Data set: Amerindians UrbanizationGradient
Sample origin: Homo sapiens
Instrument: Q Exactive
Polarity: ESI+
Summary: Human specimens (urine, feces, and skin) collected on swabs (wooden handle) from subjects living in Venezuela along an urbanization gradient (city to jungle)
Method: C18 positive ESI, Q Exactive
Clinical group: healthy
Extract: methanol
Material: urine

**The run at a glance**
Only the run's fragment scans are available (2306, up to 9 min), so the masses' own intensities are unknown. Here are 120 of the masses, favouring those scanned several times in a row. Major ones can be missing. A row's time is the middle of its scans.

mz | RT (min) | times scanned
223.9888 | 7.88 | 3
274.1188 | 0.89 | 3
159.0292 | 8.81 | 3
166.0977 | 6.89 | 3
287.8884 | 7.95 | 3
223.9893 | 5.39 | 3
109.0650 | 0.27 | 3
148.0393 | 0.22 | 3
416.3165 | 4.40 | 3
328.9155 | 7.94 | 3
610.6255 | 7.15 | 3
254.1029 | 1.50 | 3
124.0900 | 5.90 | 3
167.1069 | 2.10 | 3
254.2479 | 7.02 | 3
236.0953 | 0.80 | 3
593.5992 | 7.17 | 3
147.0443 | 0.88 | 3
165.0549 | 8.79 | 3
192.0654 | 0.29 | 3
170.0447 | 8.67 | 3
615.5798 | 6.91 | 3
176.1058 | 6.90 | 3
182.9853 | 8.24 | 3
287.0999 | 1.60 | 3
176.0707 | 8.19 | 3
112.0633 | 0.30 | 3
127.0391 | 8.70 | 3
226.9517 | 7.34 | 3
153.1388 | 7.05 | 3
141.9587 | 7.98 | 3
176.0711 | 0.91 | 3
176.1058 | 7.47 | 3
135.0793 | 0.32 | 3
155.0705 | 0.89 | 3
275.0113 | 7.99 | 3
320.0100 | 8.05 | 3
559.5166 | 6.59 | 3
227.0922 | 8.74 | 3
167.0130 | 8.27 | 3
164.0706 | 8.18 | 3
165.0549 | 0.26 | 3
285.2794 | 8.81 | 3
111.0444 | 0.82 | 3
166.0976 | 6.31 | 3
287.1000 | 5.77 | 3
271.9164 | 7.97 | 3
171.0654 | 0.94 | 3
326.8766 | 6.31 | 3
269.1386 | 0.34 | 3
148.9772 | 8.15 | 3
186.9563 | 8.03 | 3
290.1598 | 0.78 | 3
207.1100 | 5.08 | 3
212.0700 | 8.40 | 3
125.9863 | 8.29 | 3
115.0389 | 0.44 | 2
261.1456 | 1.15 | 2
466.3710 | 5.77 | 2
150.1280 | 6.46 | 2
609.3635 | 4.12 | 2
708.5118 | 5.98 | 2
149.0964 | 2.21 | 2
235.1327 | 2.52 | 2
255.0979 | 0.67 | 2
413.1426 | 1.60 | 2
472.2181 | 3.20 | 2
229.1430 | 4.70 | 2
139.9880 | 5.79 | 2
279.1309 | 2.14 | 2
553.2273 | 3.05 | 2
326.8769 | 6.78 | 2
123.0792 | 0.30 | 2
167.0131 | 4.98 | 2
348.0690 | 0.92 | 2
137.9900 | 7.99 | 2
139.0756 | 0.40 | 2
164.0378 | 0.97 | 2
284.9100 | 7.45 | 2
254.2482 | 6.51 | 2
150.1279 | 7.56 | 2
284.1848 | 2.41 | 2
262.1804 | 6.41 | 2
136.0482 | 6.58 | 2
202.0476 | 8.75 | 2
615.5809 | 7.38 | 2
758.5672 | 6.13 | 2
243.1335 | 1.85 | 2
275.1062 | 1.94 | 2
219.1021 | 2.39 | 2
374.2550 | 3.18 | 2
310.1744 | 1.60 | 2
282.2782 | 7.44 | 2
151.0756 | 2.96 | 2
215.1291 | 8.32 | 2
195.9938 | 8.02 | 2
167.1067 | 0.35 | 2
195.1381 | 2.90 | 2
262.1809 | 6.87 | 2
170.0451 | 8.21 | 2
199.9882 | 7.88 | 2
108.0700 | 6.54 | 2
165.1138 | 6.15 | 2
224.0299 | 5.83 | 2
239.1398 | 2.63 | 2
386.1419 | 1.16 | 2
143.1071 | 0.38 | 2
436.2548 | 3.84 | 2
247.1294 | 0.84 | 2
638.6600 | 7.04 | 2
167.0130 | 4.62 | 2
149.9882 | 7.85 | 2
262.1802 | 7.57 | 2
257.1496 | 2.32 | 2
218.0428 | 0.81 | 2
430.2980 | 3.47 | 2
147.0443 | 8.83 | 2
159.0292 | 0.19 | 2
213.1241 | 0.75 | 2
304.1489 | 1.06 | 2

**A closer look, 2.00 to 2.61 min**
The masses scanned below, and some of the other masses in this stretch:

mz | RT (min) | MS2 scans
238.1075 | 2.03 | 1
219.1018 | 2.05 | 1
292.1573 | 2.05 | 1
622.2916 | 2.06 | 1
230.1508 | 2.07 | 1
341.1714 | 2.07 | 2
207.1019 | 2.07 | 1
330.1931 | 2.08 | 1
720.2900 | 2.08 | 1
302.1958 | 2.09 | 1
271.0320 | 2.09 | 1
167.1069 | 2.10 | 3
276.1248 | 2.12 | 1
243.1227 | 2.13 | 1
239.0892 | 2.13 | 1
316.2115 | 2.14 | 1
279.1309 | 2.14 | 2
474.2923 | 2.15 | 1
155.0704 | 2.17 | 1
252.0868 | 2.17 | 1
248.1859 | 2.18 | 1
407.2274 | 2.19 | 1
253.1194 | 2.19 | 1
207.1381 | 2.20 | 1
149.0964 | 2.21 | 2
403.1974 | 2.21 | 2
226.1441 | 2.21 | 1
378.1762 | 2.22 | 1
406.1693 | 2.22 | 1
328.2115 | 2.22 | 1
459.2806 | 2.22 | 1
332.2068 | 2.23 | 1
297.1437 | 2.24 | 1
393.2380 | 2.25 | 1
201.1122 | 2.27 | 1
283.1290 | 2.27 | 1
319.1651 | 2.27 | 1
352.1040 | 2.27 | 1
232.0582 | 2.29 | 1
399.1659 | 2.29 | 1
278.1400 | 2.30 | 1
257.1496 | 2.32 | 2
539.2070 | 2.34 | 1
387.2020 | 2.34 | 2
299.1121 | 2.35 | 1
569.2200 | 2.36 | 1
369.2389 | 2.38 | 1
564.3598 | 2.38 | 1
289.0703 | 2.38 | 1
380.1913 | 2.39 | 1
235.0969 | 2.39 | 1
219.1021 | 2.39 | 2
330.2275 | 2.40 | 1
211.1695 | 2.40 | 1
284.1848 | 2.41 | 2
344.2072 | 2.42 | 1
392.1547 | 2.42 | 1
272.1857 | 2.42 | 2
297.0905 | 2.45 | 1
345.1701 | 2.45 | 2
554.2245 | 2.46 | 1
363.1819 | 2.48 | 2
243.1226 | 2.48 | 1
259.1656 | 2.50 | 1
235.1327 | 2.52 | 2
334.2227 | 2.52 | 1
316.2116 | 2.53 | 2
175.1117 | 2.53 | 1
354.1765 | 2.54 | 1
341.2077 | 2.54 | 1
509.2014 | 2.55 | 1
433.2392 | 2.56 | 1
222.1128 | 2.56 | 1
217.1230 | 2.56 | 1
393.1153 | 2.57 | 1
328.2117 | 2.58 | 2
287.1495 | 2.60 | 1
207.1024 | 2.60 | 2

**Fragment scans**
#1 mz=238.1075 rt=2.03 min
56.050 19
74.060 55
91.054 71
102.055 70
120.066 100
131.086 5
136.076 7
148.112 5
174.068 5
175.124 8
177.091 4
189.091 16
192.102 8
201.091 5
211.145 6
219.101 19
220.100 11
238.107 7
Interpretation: Level 3: C12H15NO4 | [M+H]+ | CC(O)C(NC(=O)Cc1ccccc1)C(=O)O or isomer.
Peak assignments: 56.050 = C3H6N+; 74.060 = C3H8NO+; 91.054 = C7H7+; 102.055 = C4H8NO2+; 120.066 = C4H10NO3+; 192.102 = C11H14NO2+ (loss of CH2O2); 238.107 = C12H16NO4+ precursor

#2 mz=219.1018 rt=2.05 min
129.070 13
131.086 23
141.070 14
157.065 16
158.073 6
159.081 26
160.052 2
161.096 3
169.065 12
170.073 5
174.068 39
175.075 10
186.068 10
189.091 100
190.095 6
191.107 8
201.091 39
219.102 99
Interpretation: Composition C13H15O3+; not identified further. (p = 1.00).
Peak assignments: 129.070 = C10H9+ (loss of C3H6O3); 131.086 = C10H11+ (loss of C3H4O3); 141.070 = C11H9+ (loss of C2H6O3); 157.065 = C11H9O+ (loss of C2H6O2); 159.081 = C11H11O+ (loss of C2H4O2); 169.065 = C12H9O+; 174.068 = C11H10O2+•; 175.075 = C11H11O2+ (loss of C2H4O); 189.091 = C12H13O2+ (loss of CH2O); 191.107 = C12H15O2+ (loss of CO); 201.091 = C13H13O2+ (loss of H2O); 219.102 = C13H15O3+ precursor

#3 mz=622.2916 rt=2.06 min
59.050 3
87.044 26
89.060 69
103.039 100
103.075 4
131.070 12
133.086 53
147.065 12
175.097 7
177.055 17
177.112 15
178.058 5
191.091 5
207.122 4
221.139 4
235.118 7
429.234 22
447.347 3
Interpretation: Ion C24H48NO17+, likely [M+NH4]+ of C24H44O17; structure open. (p = 0.96).
Chance of each structure for C24H44O17 [M+NH4]+: O=C(COCCOCCOCCOCCOCCOCCOCCOCCO)OC1OC(C(=O)O)C(O)C(O)C1O (in silico) 14%; other 86%
Peak assignments: 87.044 = C4H7O2+; 89.060 = C4H9O2+; 103.039 = C4H7O3+; 131.070 = C6H11O3+; 133.086 = C6H13O3+; 147.065 = C6H11O4+; 175.097 = C8H15O4+; 177.055 = C10H9O3+; 177.112 = C8H17O4+; 191.091 = C8H15O5+; 235.118 = C10H19O6+; 429.234 = C18H37O11+

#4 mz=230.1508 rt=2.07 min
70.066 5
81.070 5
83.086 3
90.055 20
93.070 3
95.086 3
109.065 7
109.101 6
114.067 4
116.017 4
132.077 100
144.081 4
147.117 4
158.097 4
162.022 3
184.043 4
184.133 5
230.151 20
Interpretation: Ion C10H20N3O3+, likely [M+H]+ of C10H19N3O3; structure open. (p = 0.94).
Peak assignments: 70.066 = C4H8N+; 81.070 = C6H9+; 90.055 = C3H8NO2+; 109.065 = C7H9O+; 109.101 = C8H13+; 132.077 = C4H10N3O2+ (loss of C6H10O); 230.151 = C10H20N3O3+ precursor

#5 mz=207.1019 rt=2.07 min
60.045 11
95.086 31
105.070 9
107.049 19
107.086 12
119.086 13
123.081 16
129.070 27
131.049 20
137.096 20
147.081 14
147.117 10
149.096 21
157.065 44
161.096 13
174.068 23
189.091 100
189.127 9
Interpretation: Composition C12H15O3+; not identified further. (p = 1.00).
Peak assignments: 95.086 = C7H11+; 105.070 = C8H9+; 107.049 = C7H7O+; 107.086 = C8H11+; 119.086 = C9H11+ (loss of C3H4O3); 123.081 = C8H11O+ (loss of C4H4O2); 129.070 = C10H9+ (loss of C2H6O3); 131.049 = C9H7O+ (loss of C3H8O2); 137.096 = C9H13O+ (loss of C3H2O2); 147.081 = C10H11O+ (loss of C2H4O2); 149.096 = C10H13O+ (loss of C2H2O2); 157.065 = C11H9O+; 161.096 = C11H13O+ (loss of CH2O2); 174.068 = C11H10O2+•; 189.091 = C12H13O2+ (loss of H2O)

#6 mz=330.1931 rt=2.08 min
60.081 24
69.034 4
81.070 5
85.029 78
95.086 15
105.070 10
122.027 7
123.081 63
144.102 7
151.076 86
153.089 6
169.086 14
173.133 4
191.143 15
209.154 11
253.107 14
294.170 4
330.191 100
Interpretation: [M+H]+ of CAR 9:2;O2, C16H27NO6 (rule-based lipid annotation).
Peak assignments: 60.081 = C3H10N+; 69.034 = C4H5O+; 81.070 = C6H9+; 85.029 = C4H5O2+; 95.086 = C7H11+; 105.070 = C8H9+; 123.081 = C8H11O+; 144.102 = C7H14NO2+; 151.076 = C9H11O2+; 169.086 = C9H13O3+; 173.133 = C13H17+; 191.143 = C13H19O+; 209.154 = C13H21O2+; 253.107 = C13H17O5+; 294.170 = C16H24NO4+ (loss of 2 H2O); 330.191 = C16H28NO6+ precursor

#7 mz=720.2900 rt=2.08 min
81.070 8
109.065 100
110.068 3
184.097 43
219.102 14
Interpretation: By mass alone: 109.065 C7H9O+, 81.070 C6H9+. No confident formula. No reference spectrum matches.

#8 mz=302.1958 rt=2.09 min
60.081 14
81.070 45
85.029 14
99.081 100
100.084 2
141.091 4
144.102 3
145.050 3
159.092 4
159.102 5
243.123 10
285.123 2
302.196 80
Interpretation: Ion C15H28NO5+, likely [M+H]+ of C15H27NO5; structure open. (p = 0.94).
Chance of each structure for C15H27NO5 [M+H]+: CC1CCCC(CC(=O)OC(CC(=O)[O-])C[N+](C)(C)C)O1 (in silico) 12%; CCC1CCC(CC(=O)OC(CC(=O)[O-])C[N+](C)(C)C)O1 (in silico) 3%; other 85%
Peak assignments: 60.081 = C3H10N+; 81.070 = C6H9+; 85.029 = C4H5O2+; 99.081 = C6H11O+; 141.091 = C8H13O2+; 159.102 = C8H15O3+; 243.123 = C12H19O5+ (loss of C3H9N); 302.196 = C15H28NO5+ precursor

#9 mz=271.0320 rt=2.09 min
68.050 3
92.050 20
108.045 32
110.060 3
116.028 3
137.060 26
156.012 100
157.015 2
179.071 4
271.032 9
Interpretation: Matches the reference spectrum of sulfamethizole. Formula C9H10N4O2S2, ion [M+H]+, structure Cc1nnc(NS(=O)(=O)c2ccc(N)cc2)s1.
Peak assignments: 92.050 = C6H6N+ (*c1ccc(N)cc1); 108.045 = C6H6NO+; 110.060 = C6H8NO+; 116.028 = C3H6N3S+; 156.012 = C6H6NO2S+ (*S(=O)(=O)c1ccc(N)cc1); 271.032 = C9H11N4O2S2+ precursor

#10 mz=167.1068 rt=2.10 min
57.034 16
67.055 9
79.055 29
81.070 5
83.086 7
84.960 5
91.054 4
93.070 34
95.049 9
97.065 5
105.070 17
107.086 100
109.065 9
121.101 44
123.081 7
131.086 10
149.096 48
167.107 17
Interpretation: Composition C10H15O2+; not identified further. (p = 1.00).
Peak assignments: 57.034 = C3H5O+; 67.055 = C5H7+; 79.055 = C6H7+ (loss of C4H8O2); 81.070 = C6H9+ (loss of C4H6O2); 83.086 = C6H11+ (loss of C4H4O2); 91.054 = C7H7+ (loss of C3H8O2); 93.070 = C7H9+ (loss of C3H6O2); 95.049 = C6H7O+ (loss of C4H8O); 97.065 = C6H9O+ (loss of C4H6O); 105.070 = C8H9+ (loss of C2H6O2); 107.086 = C8H11+ (loss of C2H4O2); 109.065 = C7H9O+ (loss of C3H6O); 121.101 = C9H13+ (loss of CH2O2); 123.081 = C8H11O+ (loss of C2H4O); 131.086 = C10H11+ (loss of 2 H2O); 149.096 = C10H13O+ (loss of H2O); 167.107 = C10H15O2+ precursor

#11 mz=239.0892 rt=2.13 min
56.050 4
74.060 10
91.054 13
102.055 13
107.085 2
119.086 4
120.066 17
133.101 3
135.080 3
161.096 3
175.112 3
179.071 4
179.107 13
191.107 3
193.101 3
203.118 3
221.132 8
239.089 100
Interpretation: Composition C10H16NaO5+; not identified further. Another ion of the same compound would help confirm this.

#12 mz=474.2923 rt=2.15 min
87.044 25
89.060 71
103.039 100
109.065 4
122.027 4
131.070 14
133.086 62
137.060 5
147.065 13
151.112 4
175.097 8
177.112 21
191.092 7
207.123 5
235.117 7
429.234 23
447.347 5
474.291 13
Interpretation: Ion C20H44NO11+, likely [M+NH4]+ of C20H40O11; structure open. (p = 0.96).
Chance of each structure for C20H40O11 [M+NH4]+: CCOC(=O)COCCOCCOCCOCCOCCOCCOCCOCCO (in silico) 19%; other 81%
Peak assignments: 87.044 = C4H7O2+; 89.060 = C4H9O2+; 103.039 = C4H7O3+; 131.070 = C6H11O3+; 133.086 = C6H13O3+; 137.060 = C8H9O2+; 147.065 = C6H11O4+; 175.097 = C8H15O4+; 177.112 = C8H17O4+; 191.092 = C8H15O5+; 207.123 = C9H19O5+; 235.117 = C10H19O6+; 429.234 = C18H37O11+ (loss of C2H7N); 474.291 = C20H44NO11+ precursor

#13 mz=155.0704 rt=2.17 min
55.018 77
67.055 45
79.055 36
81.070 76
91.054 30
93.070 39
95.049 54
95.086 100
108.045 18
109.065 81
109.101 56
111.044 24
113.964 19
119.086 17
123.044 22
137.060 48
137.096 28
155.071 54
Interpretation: Neutral losses: H2O to 137.060, CH2O2 to 109.065, C2H4O2 to 95.049, C2H2O3 to 81.070. By mass alone: 123.044 C7H7O2+, 111.044 C6H7O2+, 109.065 C7H9O+, 108.045 C6H6NO+, 95.086 C7H11+, 95.049 C6H7O+, 93.070 C7H9+, 91.054 C7H7+, 81.070 C6H9+, 79.055 C6H7+, 67.055 C5H7+, 55.018 C3H3O+. No confident formula. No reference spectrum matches.

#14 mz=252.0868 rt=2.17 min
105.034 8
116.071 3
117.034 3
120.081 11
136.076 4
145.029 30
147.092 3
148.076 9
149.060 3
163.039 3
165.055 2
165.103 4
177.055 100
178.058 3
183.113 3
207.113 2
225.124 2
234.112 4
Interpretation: Tentatively N-feruloylglycine, COc1cc(C=CC(=O)NCC(=O)O)ccc1O or a related isomer (C12H13NO5, [M+H]+). (p = 0.51).
Chance of each structure for C12H13NO5 [M+H]+: N-feruloylglycine, COc1cc(C=CC(=O)NCC(=O)O)ccc1O 41%; COc1cc(C=CC(=O)O)ccc1OC(=O)CN (in silico) 4%; other 55%
Peak assignments: 105.034 = C7H5O+; 120.081 = C8H10N+; 136.076 = C8H10NO+; 145.029 = C9H5O2+; 148.076 = C9H10NO+; 177.055 = C10H9O3+ (loss of C2H5NO2)

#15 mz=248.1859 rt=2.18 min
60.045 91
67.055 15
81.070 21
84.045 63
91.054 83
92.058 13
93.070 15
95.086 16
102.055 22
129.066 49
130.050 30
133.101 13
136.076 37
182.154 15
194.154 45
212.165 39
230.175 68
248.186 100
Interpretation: A weak lead: SPB 12:1;O4, C12H25NO4, [M+H]+. (p = 0.56).
Peak assignments: 60.045 = C2H6NO+; 67.055 = C5H7+; 81.070 = C6H9+; 84.045 = C4H6NO+; 91.054 = C7H7+; 93.070 = C7H9+; 95.086 = C7H11+; 102.055 = C4H8NO2+; 130.050 = C5H8NO3+; 133.101 = C10H13+; 136.076 = C8H10NO+; 182.154 = C11H20NO+; 194.154 = C12H20NO+ (loss of 3 H2O); 212.165 = C12H22NO2+ (loss of 2 H2O); 230.175 = C12H24NO3+ (loss of H2O); 248.186 = C12H26NO4+ precursor

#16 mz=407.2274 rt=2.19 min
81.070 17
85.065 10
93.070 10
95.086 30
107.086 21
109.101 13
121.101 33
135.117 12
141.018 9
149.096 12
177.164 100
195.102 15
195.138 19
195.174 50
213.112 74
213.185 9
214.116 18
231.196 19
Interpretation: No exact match. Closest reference: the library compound, CC(O)CCC1C(COC2OC(CO)C(O)C(O)C2O)CC(O)CC1(C)C ([M+H]+ 393.2483), shifted by +13.9793 (+O -H2). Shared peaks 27, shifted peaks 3. So [M+H]+ of C19H34O9. The formula is firmer than the structure.
Peak assignments: 81.070 = C6H9+; 85.065 = C5H9O+; 93.070 = C7H9+; 95.086 = C7H11+; 107.086 = C8H11+; 109.101 = C8H13+; 121.101 = C9H13+; 135.117 = C10H15+; 141.018 = C6H5O4+; 149.096 = C10H13O+; 177.164 = C13H21+; 195.174 = C13H23O+; 213.185 = C13H25O2+; 231.196 = C13H27O3+

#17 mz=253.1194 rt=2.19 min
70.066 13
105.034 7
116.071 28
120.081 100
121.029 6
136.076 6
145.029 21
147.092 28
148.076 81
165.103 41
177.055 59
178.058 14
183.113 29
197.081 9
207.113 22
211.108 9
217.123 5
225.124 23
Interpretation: Ion C12H17N2O4+, likely [M+H]+ of C12H16N2O4; structure open. (p = 0.71). Likely class: Carboxylic acids and derivatives.
Chance of each structure for C12H16N2O4 [M+H]+: CC(=O)NC(CCCn1cccc1C=O)C(=O)O (in silico) 17%; other 83%
Peak assignments: 70.066 = C4H8N+; 105.034 = C7H5O+; 116.071 = C5H10NO2+; 120.081 = C8H10N+; 121.029 = C7H5O2+; 136.076 = C8H10NO+; 145.029 = C9H5O2+; 147.092 = C9H11N2+; 148.076 = C9H10NO+; 165.103 = C9H13N2O+ (loss of C3H4O3); 177.055 = C10H9O3+ (loss of C2H8N2O); 183.113 = C9H15N2O2+ (loss of C3H2O2); 197.081 = C10H13O4+ (loss of C2H4N2); 207.113 = C11H15N2O2+ (loss of CH2O2); 211.108 = C10H15N2O3+ (loss of C2H2O); 225.124 = C11H17N2O3+ (loss of CO)

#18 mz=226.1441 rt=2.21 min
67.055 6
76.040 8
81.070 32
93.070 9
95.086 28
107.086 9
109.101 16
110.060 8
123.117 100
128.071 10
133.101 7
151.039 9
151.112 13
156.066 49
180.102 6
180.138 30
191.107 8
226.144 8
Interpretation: Ion C12H20NO3+, likely [M+H]+ of C12H19NO3; structure open. (p = 0.92). Likely class: Carboxylic acids and derivatives.
Peak assignments: 67.055 = C5H7+; 76.040 = C2H6NO2+; 81.070 = C6H9+; 93.070 = C7H9+; 95.086 = C7H11+; 107.086 = C8H11+; 109.101 = C8H13+; 110.060 = C6H8NO+; 123.117 = C9H15+; 128.071 = C6H10NO2+ (loss of C6H10O); 133.101 = C10H13+ (loss of C2H7NO3); 151.112 = C10H15O+ (loss of C2H5NO2); 156.066 = C7H10NO3+ (loss of C5H10); 180.102 = C10H14NO2+ (loss of C2H6O); 180.138 = C11H18NO+ (loss of CH2O2); 191.107 = C12H15O2+ (loss of H2O + NH3); 226.144 = C12H20NO3+ precursor

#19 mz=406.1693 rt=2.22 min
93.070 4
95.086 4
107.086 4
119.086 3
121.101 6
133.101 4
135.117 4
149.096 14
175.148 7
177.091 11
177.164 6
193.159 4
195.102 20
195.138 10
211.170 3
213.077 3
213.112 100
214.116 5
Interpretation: Ion C17H28NO10+, likely [M+NH4]+ of C17H24O10; structure open. (p = 0.98).
Peak assignments: 121.101 = C9H13+; 149.096 = C10H13O+; 175.148 = C13H19+; 177.091 = C11H13O2+; 177.164 = C13H21+; 195.102 = C11H15O3+; 195.138 = C12H19O2+; 213.112 = C11H17O4+

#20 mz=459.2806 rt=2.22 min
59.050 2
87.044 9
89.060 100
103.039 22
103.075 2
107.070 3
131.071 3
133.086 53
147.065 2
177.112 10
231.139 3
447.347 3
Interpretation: [M+H]+ of C20H42O11, probably decaethylene glycol, OCCOCCOCCOCCOCCOCCOCCOCCOCCOCCO. (p = 0.78).
Chance of each structure for C20H42O11 [M+H]+: decaethylene glycol, OCCOCCOCCOCCOCCOCCOCCOCCOCCOCCO 78%; other 22%
Peak assignments: 87.044 = C4H7O2+; 89.060 = C4H9O2+ (*CCOCCO); 103.039 = C4H7O3+; 133.086 = C6H13O3+ (*CCOCCOCCO); 177.112 = C8H17O4+ (*CCOCCOCCOCCO)

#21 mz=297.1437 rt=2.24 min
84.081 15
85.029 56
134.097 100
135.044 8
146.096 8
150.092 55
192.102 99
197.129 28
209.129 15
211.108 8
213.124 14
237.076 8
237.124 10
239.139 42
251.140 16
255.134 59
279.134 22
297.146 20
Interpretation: Ion C14H21N2O5+, likely [M+H]+ of C14H20N2O5; structure open. (p = 0.88). Likely class: Carboxylic acids and derivatives.
Peak assignments: 84.081 = C5H10N+; 85.029 = C4H5O2+; 134.097 = C9H12N+; 135.044 = C8H7O2+; 146.096 = C10H12N+; 150.092 = C9H12NO+; 192.102 = C11H14NO2+; 197.129 = C10H17N2O2+; 209.129 = C11H17N2O2+ (loss of C3H4O3); 211.108 = C10H15N2O3+ (loss of C4H6O2); 213.124 = C10H17N2O3+ (loss of C4H4O2); 237.076 = C12H13O5+ (loss of C2H8N2); 237.124 = C12H17N2O3+ (loss of C2H4O2); 239.139 = C12H19N2O3+ (loss of C2H2O2); 251.140 = C13H19N2O3+ (loss of CH2O2); 255.134 = C12H19N2O4+ (loss of C2H2O); 279.134 = C14H19N2O4+ (loss of H2O); 297.146 = C14H21N2O5+ precursor

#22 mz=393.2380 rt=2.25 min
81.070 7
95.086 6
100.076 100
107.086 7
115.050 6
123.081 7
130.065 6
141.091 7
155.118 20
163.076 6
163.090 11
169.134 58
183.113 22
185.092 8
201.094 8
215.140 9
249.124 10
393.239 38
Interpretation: By mass alone: 169.134 C9H17N2O+, 155.118 C8H15N2O+, 141.091 C8H13O2+, 130.065 C9H8N+, 115.050 C4H7N2O2+, 107.086 C8H11+, 100.076 C5H10NO+, 95.086 C7H11+, 81.070 C6H9+. Candidate ion formulas, none certain: C21H33N2O5+ 0.40. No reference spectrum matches.

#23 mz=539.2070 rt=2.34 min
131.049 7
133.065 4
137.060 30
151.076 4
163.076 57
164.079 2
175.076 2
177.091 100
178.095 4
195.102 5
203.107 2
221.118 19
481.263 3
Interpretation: Candidate ion formulas, none certain: C33H31O7+ 0.58; C21H35N2O14+ 0.15. If right, neutral C33H30O7, [M+H]+. Under C33H31O7+: assigned ions: 221.118 C13H17O3+, 195.102 C11H15O3+, 177.091 C11H13O2+, 163.076 C10H11O2+, 137.060 C8H9O2+, 133.065 C9H9O+, 131.049 C9H7O+. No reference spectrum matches.

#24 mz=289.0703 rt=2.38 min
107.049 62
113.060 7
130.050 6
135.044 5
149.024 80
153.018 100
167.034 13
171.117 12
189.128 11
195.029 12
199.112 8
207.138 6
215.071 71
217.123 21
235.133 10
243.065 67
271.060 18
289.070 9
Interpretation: C15H12O6, [M+H]+: Dihydrokaempferol or an isomer (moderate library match). c1c(O)cc2c(c1O)C(=O)C(O)C(c1ccc(O)cc1)O2.
Peak assignments: 107.049 = C7H7O+; 135.044 = C8H7O2+; 149.024 = C8H5O3+; 153.018 = C7H5O4+; 167.034 = C8H7O4+; 195.029 = C9H7O5+ (loss of C6H6O); 215.071 = C13H11O3+ (loss of C2H2O3); 243.065 = C14H11O4+ (loss of CH2O2); 271.060 = C15H11O5+ (loss of H2O); 289.070 = C15H13O6+ precursor

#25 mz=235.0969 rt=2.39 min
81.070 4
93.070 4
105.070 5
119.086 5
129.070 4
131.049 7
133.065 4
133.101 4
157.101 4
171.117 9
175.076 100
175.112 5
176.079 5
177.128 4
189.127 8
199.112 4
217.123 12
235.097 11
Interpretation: Composition C13H15O4+; not identified further. (p = 0.99).
Peak assignments: 105.070 = C8H9+; 119.086 = C9H11+; 129.070 = C10H9+; 131.049 = C9H7O+; 133.065 = C9H9O+; 133.101 = C10H13+; 157.101 = C12H13+ (loss of CH2O4); 175.076 = C11H11O2+ (loss of C2H4O2); 235.097 = C13H15O4+ precursor

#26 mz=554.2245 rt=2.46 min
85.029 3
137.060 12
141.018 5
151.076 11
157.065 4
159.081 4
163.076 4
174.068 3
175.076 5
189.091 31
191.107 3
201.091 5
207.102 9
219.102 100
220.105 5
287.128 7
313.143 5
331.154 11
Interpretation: Ion C26H36NO12+, likely [M+NH4]+ of C26H32O12; structure open. (p = 0.96). Likely class: Lignan glycosides.
Peak assignments: 137.060 = C8H9O2+; 141.018 = C6H5O4+; 151.076 = C9H11O2+; 159.081 = C11H11O+; 163.076 = C10H11O2+; 175.076 = C11H11O2+; 189.091 = C12H13O2+; 201.091 = C13H13O2+; 207.102 = C12H15O3+; 219.102 = C13H15O3+; 287.128 = C17H19O4+; 313.143 = C19H21O4+; 331.154 = C19H23O5+

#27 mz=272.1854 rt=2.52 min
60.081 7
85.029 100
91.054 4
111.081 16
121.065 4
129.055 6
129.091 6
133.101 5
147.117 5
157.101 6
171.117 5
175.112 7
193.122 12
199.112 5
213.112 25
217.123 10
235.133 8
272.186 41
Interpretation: Level 3: CAR 7:1 | C14H25NO4 | [M+H]+.
Peak assignments: 60.081 = C3H10N+; 85.029 = C4H5O2+; 111.081 = C7H11O+; 129.055 = C6H9O3+; 129.091 = C7H13O2+; 133.101 = C10H13+; 147.117 = C11H15+; 157.101 = C12H13+; 171.117 = C13H15+; 175.112 = C12H15O+; 193.122 = C12H17O2+; 213.112 = C11H17O4+ (loss of C3H9N); 272.186 = C14H26NO4+ precursor

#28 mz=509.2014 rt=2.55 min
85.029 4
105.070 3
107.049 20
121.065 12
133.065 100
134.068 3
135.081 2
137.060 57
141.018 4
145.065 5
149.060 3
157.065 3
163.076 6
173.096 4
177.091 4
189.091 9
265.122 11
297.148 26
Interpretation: Ion C25H33O11+, likely [M+H]+ of C25H32O11; structure open. (p = 0.96).
Peak assignments: 107.049 = C7H7O+; 121.065 = C8H9O+; 133.065 = C9H9O+; 137.060 = C8H9O2+; 141.018 = C6H5O4+; 145.065 = C10H9O+; 163.076 = C10H11O2+; 173.096 = C12H13O+; 177.091 = C11H13O2+; 189.091 = C12H13O2+; 265.122 = C18H17O2+; 297.148 = C19H21O3+

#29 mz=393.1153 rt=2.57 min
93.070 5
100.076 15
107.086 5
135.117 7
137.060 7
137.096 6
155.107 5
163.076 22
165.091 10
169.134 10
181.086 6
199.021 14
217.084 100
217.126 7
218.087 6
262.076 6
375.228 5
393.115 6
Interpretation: Ion C17H22NaO9+, likely [M+Na]+ of C17H22O9; structure open. (p = 0.97).
Peak assignments: 93.070 = C7H9+; 107.086 = C8H11+; 135.117 = C10H15+; 137.060 = C8H9O2+; 137.096 = C9H13O+; 155.107 = C9H15O2+; 163.076 = C10H11O2+; 165.091 = C10H13O2+; 181.086 = C10H13O3+; 199.021 = C6H8NaO6+; 217.084 = C11H14NaO3+; 393.115 = C17H22NaO9+ precursor

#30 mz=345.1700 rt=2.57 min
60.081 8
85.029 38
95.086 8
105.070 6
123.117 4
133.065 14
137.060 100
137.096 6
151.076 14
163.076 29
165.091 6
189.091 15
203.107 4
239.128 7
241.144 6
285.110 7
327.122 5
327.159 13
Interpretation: Composition C20H25O5+; not identified further. (p = 1.00).
Peak assignments: 85.029 = C4H5O2+; 95.086 = C7H11+; 105.070 = C8H9+; 123.117 = C9H15+; 133.065 = C9H9O+; 137.060 = C8H9O2+; 137.096 = C9H13O+; 151.076 = C9H11O2+; 163.076 = C10H11O2+; 165.091 = C10H13O2+; 189.091 = C12H13O2+; 203.107 = C13H15O2+; 239.128 = C13H19O4+; 241.144 = C13H21O4+; 327.159 = C20H23O4+ (loss of H2O)

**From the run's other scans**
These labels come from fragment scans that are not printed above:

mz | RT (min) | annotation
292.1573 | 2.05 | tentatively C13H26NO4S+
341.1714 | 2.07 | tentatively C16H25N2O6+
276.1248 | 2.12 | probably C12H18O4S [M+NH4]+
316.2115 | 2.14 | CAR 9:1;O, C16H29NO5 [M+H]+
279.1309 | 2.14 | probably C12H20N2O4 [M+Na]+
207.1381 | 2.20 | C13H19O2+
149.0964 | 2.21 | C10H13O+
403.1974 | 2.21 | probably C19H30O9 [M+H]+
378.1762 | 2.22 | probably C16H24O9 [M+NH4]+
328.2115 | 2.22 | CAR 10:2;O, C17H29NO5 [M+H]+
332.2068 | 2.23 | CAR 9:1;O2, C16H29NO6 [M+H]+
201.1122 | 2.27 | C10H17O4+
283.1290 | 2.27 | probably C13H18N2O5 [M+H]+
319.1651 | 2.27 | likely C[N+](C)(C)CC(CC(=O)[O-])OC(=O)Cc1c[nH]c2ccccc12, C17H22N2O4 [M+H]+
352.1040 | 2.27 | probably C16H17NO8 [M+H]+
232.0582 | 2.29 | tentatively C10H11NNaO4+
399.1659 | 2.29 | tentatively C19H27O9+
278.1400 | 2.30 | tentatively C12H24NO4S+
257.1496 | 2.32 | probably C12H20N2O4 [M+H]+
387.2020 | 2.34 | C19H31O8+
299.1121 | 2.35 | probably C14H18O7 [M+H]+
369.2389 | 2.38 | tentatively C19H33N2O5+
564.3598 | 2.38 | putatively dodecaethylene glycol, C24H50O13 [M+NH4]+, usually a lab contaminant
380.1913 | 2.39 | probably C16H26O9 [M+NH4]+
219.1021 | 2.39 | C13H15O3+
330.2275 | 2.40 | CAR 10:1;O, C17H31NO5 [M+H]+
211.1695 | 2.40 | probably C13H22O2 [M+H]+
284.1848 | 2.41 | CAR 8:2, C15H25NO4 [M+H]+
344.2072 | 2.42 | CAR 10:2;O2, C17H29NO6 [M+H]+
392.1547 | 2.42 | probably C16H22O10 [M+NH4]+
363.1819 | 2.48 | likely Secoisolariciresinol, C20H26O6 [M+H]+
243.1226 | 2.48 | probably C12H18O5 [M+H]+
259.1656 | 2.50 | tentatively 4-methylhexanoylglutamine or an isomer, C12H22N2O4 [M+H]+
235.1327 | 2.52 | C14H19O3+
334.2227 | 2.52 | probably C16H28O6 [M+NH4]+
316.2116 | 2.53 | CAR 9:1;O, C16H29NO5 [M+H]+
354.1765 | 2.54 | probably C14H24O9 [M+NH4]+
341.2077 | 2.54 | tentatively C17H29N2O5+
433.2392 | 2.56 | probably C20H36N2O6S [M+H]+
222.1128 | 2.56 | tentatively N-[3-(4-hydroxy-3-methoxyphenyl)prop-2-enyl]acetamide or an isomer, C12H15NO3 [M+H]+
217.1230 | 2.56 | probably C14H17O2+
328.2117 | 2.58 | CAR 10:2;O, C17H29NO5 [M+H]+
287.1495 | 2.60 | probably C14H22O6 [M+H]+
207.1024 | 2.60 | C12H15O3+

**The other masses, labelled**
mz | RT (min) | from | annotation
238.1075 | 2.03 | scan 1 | tentatively CC(O)C(NC(=O)Cc1ccccc1)C(=O)O or an isomer, C12H15NO4 [M+H]+
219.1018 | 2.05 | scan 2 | C13H15O3+
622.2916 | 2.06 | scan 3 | probably C24H44O17 [M+NH4]+
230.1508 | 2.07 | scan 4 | probably C10H19N3O3 [M+H]+
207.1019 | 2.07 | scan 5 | C12H15O3+
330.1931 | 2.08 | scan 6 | CAR 9:2;O2, C16H27NO6 [M+H]+
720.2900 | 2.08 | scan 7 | unassigned
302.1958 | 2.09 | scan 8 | probably C15H27NO5 [M+H]+
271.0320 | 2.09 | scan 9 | putatively sulfamethizole, C9H10N4O2S2 [M+H]+, often an added standard
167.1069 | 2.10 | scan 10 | C10H15O2+
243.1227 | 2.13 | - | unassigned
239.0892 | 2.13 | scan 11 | probably C10H16NaO5+
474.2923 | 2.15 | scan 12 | probably C20H40O11 [M+NH4]+
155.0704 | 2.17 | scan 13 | unassigned
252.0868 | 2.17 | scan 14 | tentatively N-feruloylglycine or an isomer, C12H13NO5 [M+H]+
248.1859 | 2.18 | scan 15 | tentatively SPB 12:1;O4, C12H25NO4 [M+H]+
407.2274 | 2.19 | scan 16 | probably C19H34O9 [M+H]+
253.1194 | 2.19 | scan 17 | probably C12H16N2O4 [M+H]+
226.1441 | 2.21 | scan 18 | probably C12H19NO3 [M+H]+
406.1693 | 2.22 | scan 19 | probably C17H24O10 [M+NH4]+
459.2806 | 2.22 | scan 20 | likely decaethylene glycol, C20H42O11 [M+H]+, usually a lab contaminant
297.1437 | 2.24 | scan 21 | probably C14H20N2O5 [M+H]+
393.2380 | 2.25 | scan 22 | unassigned
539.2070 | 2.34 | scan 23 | unassigned
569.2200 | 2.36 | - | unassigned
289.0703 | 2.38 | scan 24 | tentatively Dihydrokaempferol or an isomer, C15H12O6 [M+H]+
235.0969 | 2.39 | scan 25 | C13H15O4+
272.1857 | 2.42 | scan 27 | CAR 7:1, C14H25NO4 [M+H]+
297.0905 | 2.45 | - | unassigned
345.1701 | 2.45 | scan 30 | C20H25O5+
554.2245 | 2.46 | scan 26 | probably C26H32O12 [M+NH4]+
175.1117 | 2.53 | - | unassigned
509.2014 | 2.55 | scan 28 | probably C25H32O11 [M+H]+
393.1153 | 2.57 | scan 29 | probably C17H22O9 [M+Na]+